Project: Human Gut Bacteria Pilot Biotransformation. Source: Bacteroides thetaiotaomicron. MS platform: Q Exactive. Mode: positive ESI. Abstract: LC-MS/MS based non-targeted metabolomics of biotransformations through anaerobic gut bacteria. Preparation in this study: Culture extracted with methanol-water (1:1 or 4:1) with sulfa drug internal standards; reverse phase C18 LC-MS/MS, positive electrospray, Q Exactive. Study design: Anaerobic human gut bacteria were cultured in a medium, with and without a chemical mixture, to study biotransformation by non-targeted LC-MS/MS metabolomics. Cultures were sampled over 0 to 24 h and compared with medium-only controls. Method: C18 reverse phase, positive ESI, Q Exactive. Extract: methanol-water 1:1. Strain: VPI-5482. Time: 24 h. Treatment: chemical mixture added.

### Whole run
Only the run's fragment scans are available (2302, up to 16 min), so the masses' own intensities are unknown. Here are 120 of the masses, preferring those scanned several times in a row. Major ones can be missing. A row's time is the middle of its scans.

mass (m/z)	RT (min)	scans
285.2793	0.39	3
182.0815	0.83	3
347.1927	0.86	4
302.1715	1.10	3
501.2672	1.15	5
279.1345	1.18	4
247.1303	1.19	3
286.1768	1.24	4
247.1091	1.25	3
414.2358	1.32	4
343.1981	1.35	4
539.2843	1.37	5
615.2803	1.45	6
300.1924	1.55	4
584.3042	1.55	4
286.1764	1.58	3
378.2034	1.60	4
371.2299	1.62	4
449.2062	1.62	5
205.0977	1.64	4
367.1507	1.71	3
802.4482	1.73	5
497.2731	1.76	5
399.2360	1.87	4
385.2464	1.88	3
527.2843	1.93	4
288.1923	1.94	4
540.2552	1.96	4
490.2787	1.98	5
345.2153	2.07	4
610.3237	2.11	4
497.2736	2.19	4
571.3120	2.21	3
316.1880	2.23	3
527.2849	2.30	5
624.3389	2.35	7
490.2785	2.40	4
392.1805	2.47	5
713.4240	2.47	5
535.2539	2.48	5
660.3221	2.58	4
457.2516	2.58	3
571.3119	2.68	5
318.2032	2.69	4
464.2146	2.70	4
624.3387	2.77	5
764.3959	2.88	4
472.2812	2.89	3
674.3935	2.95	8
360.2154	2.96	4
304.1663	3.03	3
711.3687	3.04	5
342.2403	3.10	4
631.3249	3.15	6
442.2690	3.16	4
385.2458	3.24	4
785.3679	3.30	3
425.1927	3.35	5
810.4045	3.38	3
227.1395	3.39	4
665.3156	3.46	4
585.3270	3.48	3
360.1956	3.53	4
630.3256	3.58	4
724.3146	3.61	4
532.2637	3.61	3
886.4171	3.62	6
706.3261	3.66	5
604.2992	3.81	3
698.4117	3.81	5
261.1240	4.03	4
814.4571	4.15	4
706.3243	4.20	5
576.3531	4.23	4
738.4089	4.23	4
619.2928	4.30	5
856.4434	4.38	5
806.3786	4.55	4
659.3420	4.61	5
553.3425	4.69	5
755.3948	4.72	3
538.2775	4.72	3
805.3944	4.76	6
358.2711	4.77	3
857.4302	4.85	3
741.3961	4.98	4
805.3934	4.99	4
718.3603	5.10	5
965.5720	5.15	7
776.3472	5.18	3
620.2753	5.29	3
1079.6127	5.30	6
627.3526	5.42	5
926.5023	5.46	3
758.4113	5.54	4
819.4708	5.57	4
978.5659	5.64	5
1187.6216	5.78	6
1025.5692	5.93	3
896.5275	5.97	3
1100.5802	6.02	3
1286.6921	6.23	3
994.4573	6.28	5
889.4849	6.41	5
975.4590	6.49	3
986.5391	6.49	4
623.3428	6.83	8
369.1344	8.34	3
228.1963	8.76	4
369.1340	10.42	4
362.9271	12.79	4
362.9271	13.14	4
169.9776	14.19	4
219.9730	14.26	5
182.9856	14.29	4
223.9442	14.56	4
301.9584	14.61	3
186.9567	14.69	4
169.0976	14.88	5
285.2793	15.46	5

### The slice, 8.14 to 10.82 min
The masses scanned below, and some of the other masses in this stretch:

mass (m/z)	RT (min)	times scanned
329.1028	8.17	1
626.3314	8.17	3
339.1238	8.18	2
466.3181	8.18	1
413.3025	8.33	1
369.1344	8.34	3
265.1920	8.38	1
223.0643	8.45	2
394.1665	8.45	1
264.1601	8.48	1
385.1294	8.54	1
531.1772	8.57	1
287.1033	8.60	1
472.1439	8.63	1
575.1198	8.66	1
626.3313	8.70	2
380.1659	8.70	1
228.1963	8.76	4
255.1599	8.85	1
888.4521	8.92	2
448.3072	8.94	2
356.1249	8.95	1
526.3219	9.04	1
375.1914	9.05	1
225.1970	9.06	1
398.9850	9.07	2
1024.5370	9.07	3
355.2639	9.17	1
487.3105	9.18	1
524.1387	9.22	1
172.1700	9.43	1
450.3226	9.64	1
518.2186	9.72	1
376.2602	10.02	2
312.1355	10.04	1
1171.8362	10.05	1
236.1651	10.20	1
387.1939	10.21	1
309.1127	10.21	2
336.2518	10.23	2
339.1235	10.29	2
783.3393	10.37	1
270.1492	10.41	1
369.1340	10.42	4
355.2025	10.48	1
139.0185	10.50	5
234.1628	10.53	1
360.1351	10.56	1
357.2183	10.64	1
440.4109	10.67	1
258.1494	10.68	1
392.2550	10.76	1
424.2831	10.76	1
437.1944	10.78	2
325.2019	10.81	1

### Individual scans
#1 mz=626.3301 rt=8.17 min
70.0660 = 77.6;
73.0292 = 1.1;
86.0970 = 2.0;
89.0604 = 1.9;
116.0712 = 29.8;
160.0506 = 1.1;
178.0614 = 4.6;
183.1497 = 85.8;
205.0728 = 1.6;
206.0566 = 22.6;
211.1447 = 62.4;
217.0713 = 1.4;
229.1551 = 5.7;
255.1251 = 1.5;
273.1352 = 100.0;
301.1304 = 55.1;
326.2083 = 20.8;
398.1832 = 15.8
C31H44N7O7+; most likely C31H43N7O7 as [M+H]+. No structure assigned.
Peak formulas, by exact mass:
398.1832 = C20H24N5O4+
326.2083 = C16H28N3O4+
229.1551 = C11H21N2O3+
211.1447 = C11H19N2O2+
206.0566 = C9H8N3O3+
183.1497 = C10H19N2O+
178.0614 = C8H8N3O2+
116.0712 = C5H10NO2+
70.0660 = C4H8N+

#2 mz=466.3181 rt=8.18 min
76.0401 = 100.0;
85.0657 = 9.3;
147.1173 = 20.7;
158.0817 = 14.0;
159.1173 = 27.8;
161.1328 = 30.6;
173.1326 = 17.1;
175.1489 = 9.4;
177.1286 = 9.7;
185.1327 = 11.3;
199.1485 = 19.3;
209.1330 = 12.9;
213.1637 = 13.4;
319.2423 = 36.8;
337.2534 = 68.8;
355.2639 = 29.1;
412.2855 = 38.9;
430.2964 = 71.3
[M+H]+ of C26H43NO6; best candidate, uncertain: glycohyocholic acid, CC(CCC(=O)NCC(=O)O)C1CCC2C3C(O)C(O)C4CC(O)CCC4(C)C3CCC12C. Class: Steroids and steroid derivatives.
Peak formulas, by exact mass:
430.2964 = C26H40NO4+ loss of 2 H2O
412.2855 = C26H38NO3+ loss of 3 H2O
355.2639 = C24H35O2+
337.2534 = C24H33O+
319.2423 = C24H31+
213.1637 = C16H21+
209.1330 = C16H17+
199.1485 = C15H19+
185.1327 = C14H17+
177.1286 = C12H17O+
175.1489 = C13H19+
173.1326 = C13H17+
161.1328 = C12H17+
159.1173 = C12H15+
158.0817 = C7H12NO3+
147.1173 = C11H15+
85.0657 = C5H9O+
76.0401 = C2H6NO2+
Candidates for C26H43NO6 [M+H]+, with the chance of each:
glycohyocholic acid, CC(CCC(=O)NCC(=O)O)C1CCC2C3C(O)C(O)C4CC(O)CCC4(C)C3CCC12C: 0.69
none of these: 0.31

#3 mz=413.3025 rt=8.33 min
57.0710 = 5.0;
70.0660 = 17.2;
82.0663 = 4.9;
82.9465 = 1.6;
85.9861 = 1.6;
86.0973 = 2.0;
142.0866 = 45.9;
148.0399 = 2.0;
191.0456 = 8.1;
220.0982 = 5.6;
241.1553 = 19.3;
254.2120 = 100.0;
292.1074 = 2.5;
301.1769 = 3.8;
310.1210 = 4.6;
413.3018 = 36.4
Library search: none. Candidate ion formulas, none certain: C22H41N2O5+ 0.78. The first would be C22H40N2O5 as [M+H]+. If C22H41N2O5+: fragments: 254.2120 C15H28NO2+, 241.1553 C12H21N2O3+, 220.0982 C12H14NO3+, 142.0866 C7H12NO2+, 82.0663 C5H8N+, 70.0660 C4H8N+, 57.0710 C4H9+.

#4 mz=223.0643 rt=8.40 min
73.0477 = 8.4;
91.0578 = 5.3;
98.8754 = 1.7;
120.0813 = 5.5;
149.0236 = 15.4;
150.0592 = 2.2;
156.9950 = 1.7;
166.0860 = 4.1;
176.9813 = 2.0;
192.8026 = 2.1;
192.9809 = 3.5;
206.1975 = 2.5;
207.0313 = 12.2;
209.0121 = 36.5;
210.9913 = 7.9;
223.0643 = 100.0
Likely metal adduct ion.

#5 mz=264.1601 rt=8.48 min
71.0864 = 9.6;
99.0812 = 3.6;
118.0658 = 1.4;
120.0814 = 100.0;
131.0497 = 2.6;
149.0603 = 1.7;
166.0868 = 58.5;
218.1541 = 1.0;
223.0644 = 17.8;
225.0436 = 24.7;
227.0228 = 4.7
C15H22NO3+; most likely C15H21NO3 as [M+H]+. No structure assigned. Class: Carboxylic acids and derivatives.
Peak formulas, by exact mass:
166.0868 = C9H12NO2+ loss of C6H10O
120.0814 = C8H10N+ loss of C7H12O3
71.0864 = C5H11+ loss of C10H11NO3
Candidates for C15H21NO3 [M+H]+, with the chance of each:
Phe-C6:0, CCCCCC(=O)NC(Cc1ccccc1)C(=O)O: 0.10
2-(4-methylpentanoylamino)-3-phenylpropanoic acid, CC(C)CCC(=O)NC(Cc1ccccc1)C(=O)O: 0.07
none of these: 0.83

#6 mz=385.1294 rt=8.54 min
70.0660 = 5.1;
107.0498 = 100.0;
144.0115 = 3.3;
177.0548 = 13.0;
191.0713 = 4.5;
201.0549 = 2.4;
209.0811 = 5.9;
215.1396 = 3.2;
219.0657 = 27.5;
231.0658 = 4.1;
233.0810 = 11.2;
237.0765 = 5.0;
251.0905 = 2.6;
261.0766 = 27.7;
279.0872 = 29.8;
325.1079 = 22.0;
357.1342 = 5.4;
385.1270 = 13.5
Best ion formula, uncertain: C21H21O7+.
Peak formulas, by exact mass:
385.1270 = C21H21O7+ precursor
357.1342 = C20H21O6+ loss of CO
325.1079 = C19H17O5+ loss of C2H4O2
279.0872 = C14H15O6+ loss of C7H6O
261.0766 = C14H13O5+ loss of C7H8O2
237.0765 = C12H13O5+ loss of C9H8O2
233.0810 = C13H13O4+ loss of C8H8O3
231.0658 = C13H11O4+ loss of C8H10O3
219.0657 = C12H11O4+ loss of C9H10O3
209.0811 = C11H13O4+ loss of C10H8O3
191.0713 = C11H11O3+ loss of C10H10O4
177.0548 = C10H9O3+
107.0498 = C7H7O+

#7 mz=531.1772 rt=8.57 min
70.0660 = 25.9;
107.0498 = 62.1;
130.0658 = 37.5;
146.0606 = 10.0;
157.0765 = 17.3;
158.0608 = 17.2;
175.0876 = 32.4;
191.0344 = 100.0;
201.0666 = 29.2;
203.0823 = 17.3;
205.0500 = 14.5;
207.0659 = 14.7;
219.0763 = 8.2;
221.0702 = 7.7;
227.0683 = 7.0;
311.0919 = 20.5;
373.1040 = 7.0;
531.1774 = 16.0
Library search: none. Candidate ion formulas, none certain: C29H27N2O8+ 0.21. Fragments with one fitting formula: 157.0765 C10H9N2+, 130.0658 C9H8N+, 107.0498 C7H7O+, 70.0660 C4H8N+.

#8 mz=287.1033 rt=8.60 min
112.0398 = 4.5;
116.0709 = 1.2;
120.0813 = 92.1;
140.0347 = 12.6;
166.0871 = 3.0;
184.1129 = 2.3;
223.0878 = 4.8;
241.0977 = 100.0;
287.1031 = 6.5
[M+H]+ of C15H14N2O4; best candidate, uncertain: O=C(NC(Cc1ccccc1)C(=O)O)c1ncccc1O.
Peak formulas, by exact mass:
287.1031 = C15H15N2O4+ precursor
241.0977 = C14H13N2O2+ loss of CH2O2
223.0878 = C14H11N2O+ loss of CH2O2 + H2O
140.0347 = C6H6NO3+ loss of C9H9NO
120.0813 = C8H10N+ loss of C7H5NO4
112.0398 = C5H6NO2+ loss of C10H9NO2
Candidates for C15H14N2O4 [M+H]+, with the chance of each:
O=C(NC(Cc1ccccc1)C(=O)O)c1ncccc1O: 0.69
none of these: 0.31

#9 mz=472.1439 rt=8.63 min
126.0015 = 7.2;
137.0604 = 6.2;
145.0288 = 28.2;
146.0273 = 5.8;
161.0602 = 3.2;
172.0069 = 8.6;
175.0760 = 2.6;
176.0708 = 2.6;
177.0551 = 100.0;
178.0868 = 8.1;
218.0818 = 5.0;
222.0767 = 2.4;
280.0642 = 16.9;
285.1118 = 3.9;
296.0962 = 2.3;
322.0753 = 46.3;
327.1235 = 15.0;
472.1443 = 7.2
C24H26NO7S+; most likely C24H25NO7S as [M+H]+. No structure assigned.
Peak formulas, by exact mass:
472.1443 = C24H26NO7S+ precursor
327.1235 = C19H19O5+ loss of C5H7NO2S
322.0753 = C15H16NO5S+ loss of C9H10O2
280.0642 = C13H14NO4S+ loss of C11H12O3
218.0818 = C12H12NO3+
178.0868 = C10H12NO2+
177.0551 = C10H9O3+
172.0069 = C6H6NO3S+
146.0273 = C5H8NO2S+
145.0288 = C9H5O2+
137.0604 = C8H9O2+
126.0015 = C5H4NOS+
Candidates for C24H25NO7S [M+H]+, with the chance of each:
COc1cc(C=CC(=O)C=C(C=Cc2ccc(O)c(OC)c2)NC(CS)C(=O)O)ccc1O: 0.13
none of these: 0.87

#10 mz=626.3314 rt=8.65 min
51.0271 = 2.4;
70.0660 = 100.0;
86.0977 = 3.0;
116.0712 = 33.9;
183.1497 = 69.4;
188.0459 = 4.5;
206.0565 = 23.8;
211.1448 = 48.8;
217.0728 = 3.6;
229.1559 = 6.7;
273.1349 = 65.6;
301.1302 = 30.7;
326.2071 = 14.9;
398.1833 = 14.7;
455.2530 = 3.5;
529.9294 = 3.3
C31H44N7O7+; most likely C31H43N7O7 as [M+H]+. No structure assigned.
Peak formulas, by exact mass:
398.1833 = C20H24N5O4+
229.1559 = C11H21N2O3+
211.1448 = C11H19N2O2+
206.0565 = C9H8N3O3+
188.0459 = C9H6N3O2+
183.1497 = C10H19N2O+
116.0712 = C5H10NO2+
70.0660 = C4H8N+

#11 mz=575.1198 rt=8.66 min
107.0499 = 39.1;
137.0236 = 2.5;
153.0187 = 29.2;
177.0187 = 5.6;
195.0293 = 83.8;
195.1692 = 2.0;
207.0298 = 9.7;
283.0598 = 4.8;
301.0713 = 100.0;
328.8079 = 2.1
Best ion formula, uncertain: C30H23O12+.
Peak formulas, by exact mass:
301.0713 = C16H13O6+
207.0298 = C10H7O5+
195.0293 = C9H7O5+
177.0187 = C9H5O4+
153.0187 = C7H5O4+
107.0499 = C7H7O+

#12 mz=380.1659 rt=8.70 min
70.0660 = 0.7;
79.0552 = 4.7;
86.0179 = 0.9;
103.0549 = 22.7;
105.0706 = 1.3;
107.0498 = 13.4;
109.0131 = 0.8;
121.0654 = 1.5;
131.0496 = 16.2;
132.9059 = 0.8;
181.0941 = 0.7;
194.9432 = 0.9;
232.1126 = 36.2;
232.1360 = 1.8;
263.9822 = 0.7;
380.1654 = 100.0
C26H22NO2+; most likely C26H22NO2 as [M]+. No structure assigned.
Peak formulas, by exact mass:
380.1654 = C26H22NO2+ precursor
232.1126 = C17H14N+ loss of C9H8O2
131.0496 = C9H7O+
121.0654 = C8H9O+
107.0498 = C7H7O+
103.0549 = C8H7+
79.0552 = C6H7+
Candidates for C26H22NO2 [M]+, with the chance of each:
O=C(O)C(Cc1ccccc1)[n+]1cc(-c2ccccc2)cc(-c2ccccc2)c1 (in silico): 0.07
O=C(O)C(Cc1ccccc1)[n+]1c(-c2ccccc2)cccc1-c1ccccc1 (in silico): 0.05
none of these: 0.88

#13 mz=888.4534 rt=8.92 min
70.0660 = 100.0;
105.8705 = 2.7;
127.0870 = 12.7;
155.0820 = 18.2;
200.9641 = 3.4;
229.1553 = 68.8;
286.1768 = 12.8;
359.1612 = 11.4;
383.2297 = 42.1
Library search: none. No confident formula. Fragments with one fitting formula: 155.0820 C7H11N2O2+, 127.0870 C6H11N2O+, 70.0660 C4H8N+.

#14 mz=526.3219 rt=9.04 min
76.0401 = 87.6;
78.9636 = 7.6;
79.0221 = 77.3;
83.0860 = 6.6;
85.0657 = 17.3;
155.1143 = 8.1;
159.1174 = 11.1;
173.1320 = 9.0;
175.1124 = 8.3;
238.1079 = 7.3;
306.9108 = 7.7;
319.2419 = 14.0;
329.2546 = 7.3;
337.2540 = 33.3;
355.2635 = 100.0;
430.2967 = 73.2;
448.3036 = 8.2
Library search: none. No confident formula. Fragments with one fitting formula: 159.1174 C12H15+, 85.0657 C5H9O+, 83.0860 C6H11+, 76.0401 C2H6NO2+.

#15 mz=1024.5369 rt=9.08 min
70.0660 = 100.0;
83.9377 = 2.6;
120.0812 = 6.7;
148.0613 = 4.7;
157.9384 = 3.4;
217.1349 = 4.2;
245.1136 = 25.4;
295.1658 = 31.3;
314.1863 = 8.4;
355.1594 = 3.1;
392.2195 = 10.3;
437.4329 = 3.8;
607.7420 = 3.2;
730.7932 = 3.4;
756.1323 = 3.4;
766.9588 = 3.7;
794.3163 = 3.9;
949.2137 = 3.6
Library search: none. No confident formula. Fragments with one fitting formula: 120.0812 C8H10N+, 70.0660 C4H8N+.

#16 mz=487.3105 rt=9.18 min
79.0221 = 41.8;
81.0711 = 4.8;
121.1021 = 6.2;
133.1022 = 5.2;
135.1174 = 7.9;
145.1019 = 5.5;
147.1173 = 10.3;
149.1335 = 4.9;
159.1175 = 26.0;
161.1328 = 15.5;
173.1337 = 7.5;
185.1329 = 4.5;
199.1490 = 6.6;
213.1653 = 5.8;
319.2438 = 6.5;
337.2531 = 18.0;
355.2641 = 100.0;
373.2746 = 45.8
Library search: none. Candidate ion formulas, none certain: C26H47O6S+ 0.32. Fragments with one fitting formula: 173.1337 C13H17+, 161.1328 C12H17+, 159.1175 C12H15+, 147.1173 C11H15+, 145.1019 C11H13+, 135.1174 C10H15+, 133.1022 C10H13+, 121.1021 C9H13+.

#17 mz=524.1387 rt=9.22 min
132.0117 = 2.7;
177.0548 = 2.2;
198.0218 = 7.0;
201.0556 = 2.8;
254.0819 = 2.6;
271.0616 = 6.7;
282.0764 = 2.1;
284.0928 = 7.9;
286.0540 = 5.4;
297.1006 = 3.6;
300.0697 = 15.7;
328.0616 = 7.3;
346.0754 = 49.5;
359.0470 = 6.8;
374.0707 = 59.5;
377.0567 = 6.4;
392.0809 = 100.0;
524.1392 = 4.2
Best ion formula, uncertain: C27H26NO8S+.
Peak formulas, by exact mass:
524.1392 = C27H26NO8S+ precursor
392.0809 = C18H18NO7S+ loss of C9H8O
374.0707 = C18H16NO6S+ loss of C9H10O2
346.0754 = C17H16NO5S+ loss of C10H10O3
300.0697 = C16H14NO3S+
286.0540 = C15H12NO3S+
284.0928 = C16H14NO4+
271.0616 = C15H11O5+
198.0218 = C8H8NO3S+

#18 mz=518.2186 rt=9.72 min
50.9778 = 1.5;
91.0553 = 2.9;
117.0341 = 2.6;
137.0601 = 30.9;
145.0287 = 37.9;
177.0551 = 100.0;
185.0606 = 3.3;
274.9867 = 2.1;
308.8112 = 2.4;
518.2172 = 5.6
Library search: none. Candidate ion formulas, none certain: C30H32NO7+ 0.79. The first would be C30H31NO7 as [M+H]+. If C30H32NO7+: fragments: 177.0551 C10H9O3+, 145.0287 C9H5O2+, 137.0601 C8H9O2+.

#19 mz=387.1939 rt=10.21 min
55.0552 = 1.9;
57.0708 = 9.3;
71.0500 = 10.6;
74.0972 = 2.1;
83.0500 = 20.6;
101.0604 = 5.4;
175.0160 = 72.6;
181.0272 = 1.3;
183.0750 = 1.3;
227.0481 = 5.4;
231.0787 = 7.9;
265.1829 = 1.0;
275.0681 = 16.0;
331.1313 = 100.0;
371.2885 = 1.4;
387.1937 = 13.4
Best ion formula, uncertain: C21H27N2O5+.
Peak formulas, by exact mass:
387.1937 = C21H27N2O5+ precursor
331.1313 = C17H19N2O5+ loss of C4H8
275.0681 = C13H11N2O5+ loss of C8H16
101.0604 = C5H9O2+
83.0500 = C5H7O+
71.0500 = C4H7O+
57.0708 = C4H9+

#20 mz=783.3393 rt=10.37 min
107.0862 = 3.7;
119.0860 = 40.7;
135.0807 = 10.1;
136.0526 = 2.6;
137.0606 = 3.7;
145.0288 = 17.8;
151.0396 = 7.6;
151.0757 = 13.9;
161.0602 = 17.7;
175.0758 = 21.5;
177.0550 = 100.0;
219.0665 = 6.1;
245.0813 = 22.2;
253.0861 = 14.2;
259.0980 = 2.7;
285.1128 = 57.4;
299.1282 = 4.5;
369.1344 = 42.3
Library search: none. No confident formula. Fragments with one fitting formula: 135.0807 C9H11O+, 119.0860 C9H11+.

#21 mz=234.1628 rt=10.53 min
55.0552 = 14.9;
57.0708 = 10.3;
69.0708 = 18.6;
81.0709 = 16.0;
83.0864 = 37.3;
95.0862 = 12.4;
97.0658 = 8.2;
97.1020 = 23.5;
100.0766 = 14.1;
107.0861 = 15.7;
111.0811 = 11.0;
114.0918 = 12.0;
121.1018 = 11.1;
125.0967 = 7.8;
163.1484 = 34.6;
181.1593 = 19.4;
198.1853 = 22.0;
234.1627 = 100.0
Tentatively 12-chlorododecanamide, NC(=O)CCCCCCCCCCCCl or a related isomer (C12H24ClNO, [M+H]+).
Peak formulas, by exact mass:
234.1627 = C12H25ClNO+ precursor
198.1853 = C12H24NO+ loss of HCl
125.0967 = C8H13O+
121.1018 = C9H13+
114.0918 = C6H12NO+ loss of C6H13Cl
111.0811 = C7H11O+
107.0861 = C8H11+
100.0766 = C5H10NO+ loss of C7H15Cl
97.1020 = C7H13+ loss of C5H12ClNO
97.0658 = C6H9O+
95.0862 = C7H11+
83.0864 = C6H11+ loss of C6H14ClNO
81.0709 = C6H9+
69.0708 = C5H9+ loss of C7H16ClNO
57.0708 = C4H9+ loss of C8H16ClNO
55.0552 = C4H7+ loss of C8H18ClNO

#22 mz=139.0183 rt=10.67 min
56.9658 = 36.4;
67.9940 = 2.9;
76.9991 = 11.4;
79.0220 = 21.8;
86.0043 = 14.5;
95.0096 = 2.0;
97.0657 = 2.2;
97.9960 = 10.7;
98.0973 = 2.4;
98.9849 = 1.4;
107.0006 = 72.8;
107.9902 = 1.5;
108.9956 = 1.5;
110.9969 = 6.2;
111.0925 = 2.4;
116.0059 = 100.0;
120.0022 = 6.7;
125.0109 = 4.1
Likely calcium adduct ion: CaC4H7N2O+.

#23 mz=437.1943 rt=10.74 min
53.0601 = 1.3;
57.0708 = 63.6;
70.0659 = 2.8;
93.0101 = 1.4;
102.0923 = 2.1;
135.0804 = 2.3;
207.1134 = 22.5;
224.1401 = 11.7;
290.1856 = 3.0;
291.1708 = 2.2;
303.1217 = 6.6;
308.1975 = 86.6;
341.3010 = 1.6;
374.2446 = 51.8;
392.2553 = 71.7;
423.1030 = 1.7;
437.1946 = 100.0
Best ion formula, uncertain: C24H30NaO6+. A better scan would help confirm this.

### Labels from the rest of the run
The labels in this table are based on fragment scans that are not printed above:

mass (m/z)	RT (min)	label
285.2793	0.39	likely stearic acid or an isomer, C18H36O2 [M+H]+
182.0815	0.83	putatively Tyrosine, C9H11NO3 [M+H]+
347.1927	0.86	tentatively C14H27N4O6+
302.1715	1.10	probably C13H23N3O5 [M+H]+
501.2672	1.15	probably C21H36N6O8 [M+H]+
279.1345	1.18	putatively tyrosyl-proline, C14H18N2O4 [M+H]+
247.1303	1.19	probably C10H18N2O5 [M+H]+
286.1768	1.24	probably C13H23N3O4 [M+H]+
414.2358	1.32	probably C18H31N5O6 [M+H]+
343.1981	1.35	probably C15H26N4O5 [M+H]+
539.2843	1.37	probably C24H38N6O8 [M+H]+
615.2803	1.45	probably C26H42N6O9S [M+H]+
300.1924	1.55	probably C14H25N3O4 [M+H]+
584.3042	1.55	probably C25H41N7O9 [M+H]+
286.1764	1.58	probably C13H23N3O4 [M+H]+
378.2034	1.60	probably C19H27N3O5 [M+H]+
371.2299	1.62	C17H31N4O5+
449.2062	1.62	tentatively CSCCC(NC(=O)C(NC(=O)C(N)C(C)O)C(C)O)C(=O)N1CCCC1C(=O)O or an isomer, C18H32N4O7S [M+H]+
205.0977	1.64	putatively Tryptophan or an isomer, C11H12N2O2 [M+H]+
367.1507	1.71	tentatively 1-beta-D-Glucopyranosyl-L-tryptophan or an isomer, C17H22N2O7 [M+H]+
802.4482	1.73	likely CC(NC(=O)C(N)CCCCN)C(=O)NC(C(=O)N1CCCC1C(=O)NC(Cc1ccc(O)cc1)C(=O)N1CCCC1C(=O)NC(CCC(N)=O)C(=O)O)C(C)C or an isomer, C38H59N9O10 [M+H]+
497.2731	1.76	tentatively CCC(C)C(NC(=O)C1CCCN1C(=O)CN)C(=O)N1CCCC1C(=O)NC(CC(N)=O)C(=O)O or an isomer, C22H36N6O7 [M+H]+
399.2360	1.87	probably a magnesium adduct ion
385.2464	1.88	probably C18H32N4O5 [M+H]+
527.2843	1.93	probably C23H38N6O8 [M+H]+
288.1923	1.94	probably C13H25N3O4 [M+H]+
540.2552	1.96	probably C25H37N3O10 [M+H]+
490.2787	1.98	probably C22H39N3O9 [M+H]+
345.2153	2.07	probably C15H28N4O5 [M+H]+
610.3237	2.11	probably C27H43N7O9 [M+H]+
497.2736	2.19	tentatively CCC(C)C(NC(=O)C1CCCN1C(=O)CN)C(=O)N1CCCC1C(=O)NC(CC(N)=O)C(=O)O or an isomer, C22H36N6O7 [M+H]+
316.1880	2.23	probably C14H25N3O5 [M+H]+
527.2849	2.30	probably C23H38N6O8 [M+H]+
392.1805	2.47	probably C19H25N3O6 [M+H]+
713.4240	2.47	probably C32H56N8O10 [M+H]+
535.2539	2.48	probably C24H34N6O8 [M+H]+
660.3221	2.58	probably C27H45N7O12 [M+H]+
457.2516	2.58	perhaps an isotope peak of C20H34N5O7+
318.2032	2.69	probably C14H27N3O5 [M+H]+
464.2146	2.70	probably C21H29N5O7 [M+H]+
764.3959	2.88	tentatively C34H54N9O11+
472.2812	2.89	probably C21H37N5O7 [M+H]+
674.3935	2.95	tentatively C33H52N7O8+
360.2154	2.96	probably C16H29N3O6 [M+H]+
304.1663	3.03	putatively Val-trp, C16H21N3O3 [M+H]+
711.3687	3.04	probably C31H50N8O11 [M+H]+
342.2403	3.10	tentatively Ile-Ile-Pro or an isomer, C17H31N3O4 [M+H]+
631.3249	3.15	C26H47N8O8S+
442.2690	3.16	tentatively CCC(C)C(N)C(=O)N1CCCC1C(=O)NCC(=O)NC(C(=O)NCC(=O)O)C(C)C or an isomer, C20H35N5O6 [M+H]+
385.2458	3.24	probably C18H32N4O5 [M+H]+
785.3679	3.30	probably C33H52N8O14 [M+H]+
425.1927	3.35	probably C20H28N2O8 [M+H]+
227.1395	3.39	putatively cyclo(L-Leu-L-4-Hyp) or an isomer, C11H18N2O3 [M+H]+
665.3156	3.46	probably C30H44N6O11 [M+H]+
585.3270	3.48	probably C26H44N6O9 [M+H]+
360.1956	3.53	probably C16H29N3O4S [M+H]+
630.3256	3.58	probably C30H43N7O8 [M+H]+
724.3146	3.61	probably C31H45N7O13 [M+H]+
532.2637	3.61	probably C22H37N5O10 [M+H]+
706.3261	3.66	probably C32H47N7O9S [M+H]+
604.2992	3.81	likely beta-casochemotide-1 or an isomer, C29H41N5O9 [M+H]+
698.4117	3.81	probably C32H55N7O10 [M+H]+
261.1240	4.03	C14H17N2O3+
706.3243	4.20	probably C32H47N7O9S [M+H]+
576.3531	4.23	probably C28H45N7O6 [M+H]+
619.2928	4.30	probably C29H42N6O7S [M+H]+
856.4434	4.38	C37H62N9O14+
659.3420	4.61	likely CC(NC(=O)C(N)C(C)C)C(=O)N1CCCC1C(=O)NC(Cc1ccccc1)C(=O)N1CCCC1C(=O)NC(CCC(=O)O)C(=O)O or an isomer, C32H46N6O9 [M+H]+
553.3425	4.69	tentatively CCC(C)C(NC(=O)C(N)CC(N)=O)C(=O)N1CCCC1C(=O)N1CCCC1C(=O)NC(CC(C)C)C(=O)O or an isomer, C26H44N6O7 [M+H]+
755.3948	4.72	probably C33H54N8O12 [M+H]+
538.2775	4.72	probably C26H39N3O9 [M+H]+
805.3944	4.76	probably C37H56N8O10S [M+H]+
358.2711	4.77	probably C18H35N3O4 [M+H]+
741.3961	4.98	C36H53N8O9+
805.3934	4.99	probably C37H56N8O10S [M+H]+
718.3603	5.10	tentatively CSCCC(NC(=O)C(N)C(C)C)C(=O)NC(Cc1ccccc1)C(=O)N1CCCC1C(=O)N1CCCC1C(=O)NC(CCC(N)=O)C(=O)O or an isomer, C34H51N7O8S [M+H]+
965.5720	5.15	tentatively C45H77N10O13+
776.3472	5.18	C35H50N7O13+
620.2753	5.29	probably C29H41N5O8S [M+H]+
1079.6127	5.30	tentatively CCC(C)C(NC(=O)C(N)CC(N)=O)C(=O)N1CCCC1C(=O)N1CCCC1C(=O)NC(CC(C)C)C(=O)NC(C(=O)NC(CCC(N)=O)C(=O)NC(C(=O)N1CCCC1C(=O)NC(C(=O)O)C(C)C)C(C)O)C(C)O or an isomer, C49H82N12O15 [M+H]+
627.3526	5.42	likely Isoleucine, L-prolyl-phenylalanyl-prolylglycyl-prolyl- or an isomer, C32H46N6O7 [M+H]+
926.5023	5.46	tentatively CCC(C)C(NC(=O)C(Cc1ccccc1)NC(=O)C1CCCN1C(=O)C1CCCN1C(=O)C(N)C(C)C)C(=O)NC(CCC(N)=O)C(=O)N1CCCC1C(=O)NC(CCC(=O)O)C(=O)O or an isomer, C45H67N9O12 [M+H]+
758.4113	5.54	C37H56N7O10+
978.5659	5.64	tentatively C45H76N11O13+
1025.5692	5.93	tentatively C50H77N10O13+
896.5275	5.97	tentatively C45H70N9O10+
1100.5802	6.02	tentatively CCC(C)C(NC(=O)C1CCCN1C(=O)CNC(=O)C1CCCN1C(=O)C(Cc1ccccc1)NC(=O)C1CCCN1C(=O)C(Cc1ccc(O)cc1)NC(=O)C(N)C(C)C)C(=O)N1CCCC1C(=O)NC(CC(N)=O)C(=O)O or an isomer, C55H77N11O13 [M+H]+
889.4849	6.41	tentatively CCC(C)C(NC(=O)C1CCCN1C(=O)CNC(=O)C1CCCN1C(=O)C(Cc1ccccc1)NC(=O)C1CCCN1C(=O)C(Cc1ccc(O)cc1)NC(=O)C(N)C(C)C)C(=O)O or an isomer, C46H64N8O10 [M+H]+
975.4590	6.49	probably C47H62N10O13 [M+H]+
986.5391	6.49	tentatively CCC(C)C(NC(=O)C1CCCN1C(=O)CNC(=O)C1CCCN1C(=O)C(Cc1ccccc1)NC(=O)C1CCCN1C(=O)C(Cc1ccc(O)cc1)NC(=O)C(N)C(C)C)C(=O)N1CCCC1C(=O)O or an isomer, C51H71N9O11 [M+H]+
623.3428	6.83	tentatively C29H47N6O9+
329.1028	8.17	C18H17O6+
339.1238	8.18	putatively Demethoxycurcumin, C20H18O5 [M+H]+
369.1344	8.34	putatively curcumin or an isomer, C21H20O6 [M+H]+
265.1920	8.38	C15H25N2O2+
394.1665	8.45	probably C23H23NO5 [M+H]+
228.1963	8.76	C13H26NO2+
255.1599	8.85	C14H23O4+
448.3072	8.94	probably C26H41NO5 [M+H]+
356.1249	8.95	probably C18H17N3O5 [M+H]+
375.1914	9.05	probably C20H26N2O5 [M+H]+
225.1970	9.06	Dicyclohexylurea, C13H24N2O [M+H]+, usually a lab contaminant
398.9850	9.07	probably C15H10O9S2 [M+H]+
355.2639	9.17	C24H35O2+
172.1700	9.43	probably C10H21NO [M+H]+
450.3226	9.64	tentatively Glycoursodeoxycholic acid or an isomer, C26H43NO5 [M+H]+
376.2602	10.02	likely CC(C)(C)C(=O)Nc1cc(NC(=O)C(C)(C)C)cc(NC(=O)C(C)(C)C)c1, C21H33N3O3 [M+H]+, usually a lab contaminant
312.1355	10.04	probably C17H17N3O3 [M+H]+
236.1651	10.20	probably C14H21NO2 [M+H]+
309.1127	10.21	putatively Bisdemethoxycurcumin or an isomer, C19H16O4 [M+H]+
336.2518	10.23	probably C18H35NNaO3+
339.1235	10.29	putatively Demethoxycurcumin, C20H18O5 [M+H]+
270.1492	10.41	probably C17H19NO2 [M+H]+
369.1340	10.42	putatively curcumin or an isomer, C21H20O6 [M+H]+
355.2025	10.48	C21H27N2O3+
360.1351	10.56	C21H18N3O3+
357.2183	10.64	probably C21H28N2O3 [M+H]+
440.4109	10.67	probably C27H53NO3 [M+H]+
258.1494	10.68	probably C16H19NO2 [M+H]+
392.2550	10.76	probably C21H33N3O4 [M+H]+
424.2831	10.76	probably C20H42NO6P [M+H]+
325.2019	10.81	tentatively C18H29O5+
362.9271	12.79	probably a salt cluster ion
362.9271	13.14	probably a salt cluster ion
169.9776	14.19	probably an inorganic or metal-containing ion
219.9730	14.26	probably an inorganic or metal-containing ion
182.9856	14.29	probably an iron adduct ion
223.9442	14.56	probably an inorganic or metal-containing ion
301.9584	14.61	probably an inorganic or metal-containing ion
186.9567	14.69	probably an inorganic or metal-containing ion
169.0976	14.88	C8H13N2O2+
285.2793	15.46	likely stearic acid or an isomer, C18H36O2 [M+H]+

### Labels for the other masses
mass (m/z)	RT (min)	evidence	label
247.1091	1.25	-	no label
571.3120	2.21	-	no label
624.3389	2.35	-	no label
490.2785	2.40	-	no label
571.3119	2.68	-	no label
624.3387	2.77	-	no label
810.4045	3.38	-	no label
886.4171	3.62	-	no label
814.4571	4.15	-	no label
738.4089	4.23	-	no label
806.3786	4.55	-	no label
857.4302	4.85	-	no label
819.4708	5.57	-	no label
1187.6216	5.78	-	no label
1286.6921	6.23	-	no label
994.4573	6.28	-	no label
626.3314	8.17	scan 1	probably C31H43N7O7 [M+H]+
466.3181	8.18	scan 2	tentatively glycohyocholic acid, C26H43NO6 [M+H]+
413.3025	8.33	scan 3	no label
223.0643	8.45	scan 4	probably a metal adduct ion
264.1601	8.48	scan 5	probably C15H21NO3 [M+H]+
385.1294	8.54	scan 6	tentatively C21H21O7+
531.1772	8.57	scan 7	no label
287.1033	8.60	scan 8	tentatively O=C(NC(Cc1ccccc1)C(=O)O)c1ncccc1O, C15H14N2O4 [M+H]+
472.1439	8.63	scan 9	probably C24H25NO7S [M+H]+
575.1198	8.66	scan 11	tentatively C30H23O12+
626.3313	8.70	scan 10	probably C31H43N7O7 [M+H]+
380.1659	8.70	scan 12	probably C26H22NO2 [M]+
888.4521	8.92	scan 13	no label
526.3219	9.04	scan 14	no label
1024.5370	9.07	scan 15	no label
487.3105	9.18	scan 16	no label
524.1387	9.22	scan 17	tentatively C27H26NO8S+
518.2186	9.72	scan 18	no label
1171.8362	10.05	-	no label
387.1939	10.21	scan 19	tentatively C21H27N2O5+
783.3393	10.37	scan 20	no label
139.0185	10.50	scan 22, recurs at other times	probably a calcium adduct ion (perhaps background, or a peak's tail)
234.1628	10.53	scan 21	tentatively 12-chlorododecanamide or an isomer, C12H24ClNO [M+H]+
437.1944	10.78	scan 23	tentatively C24H30NaO6+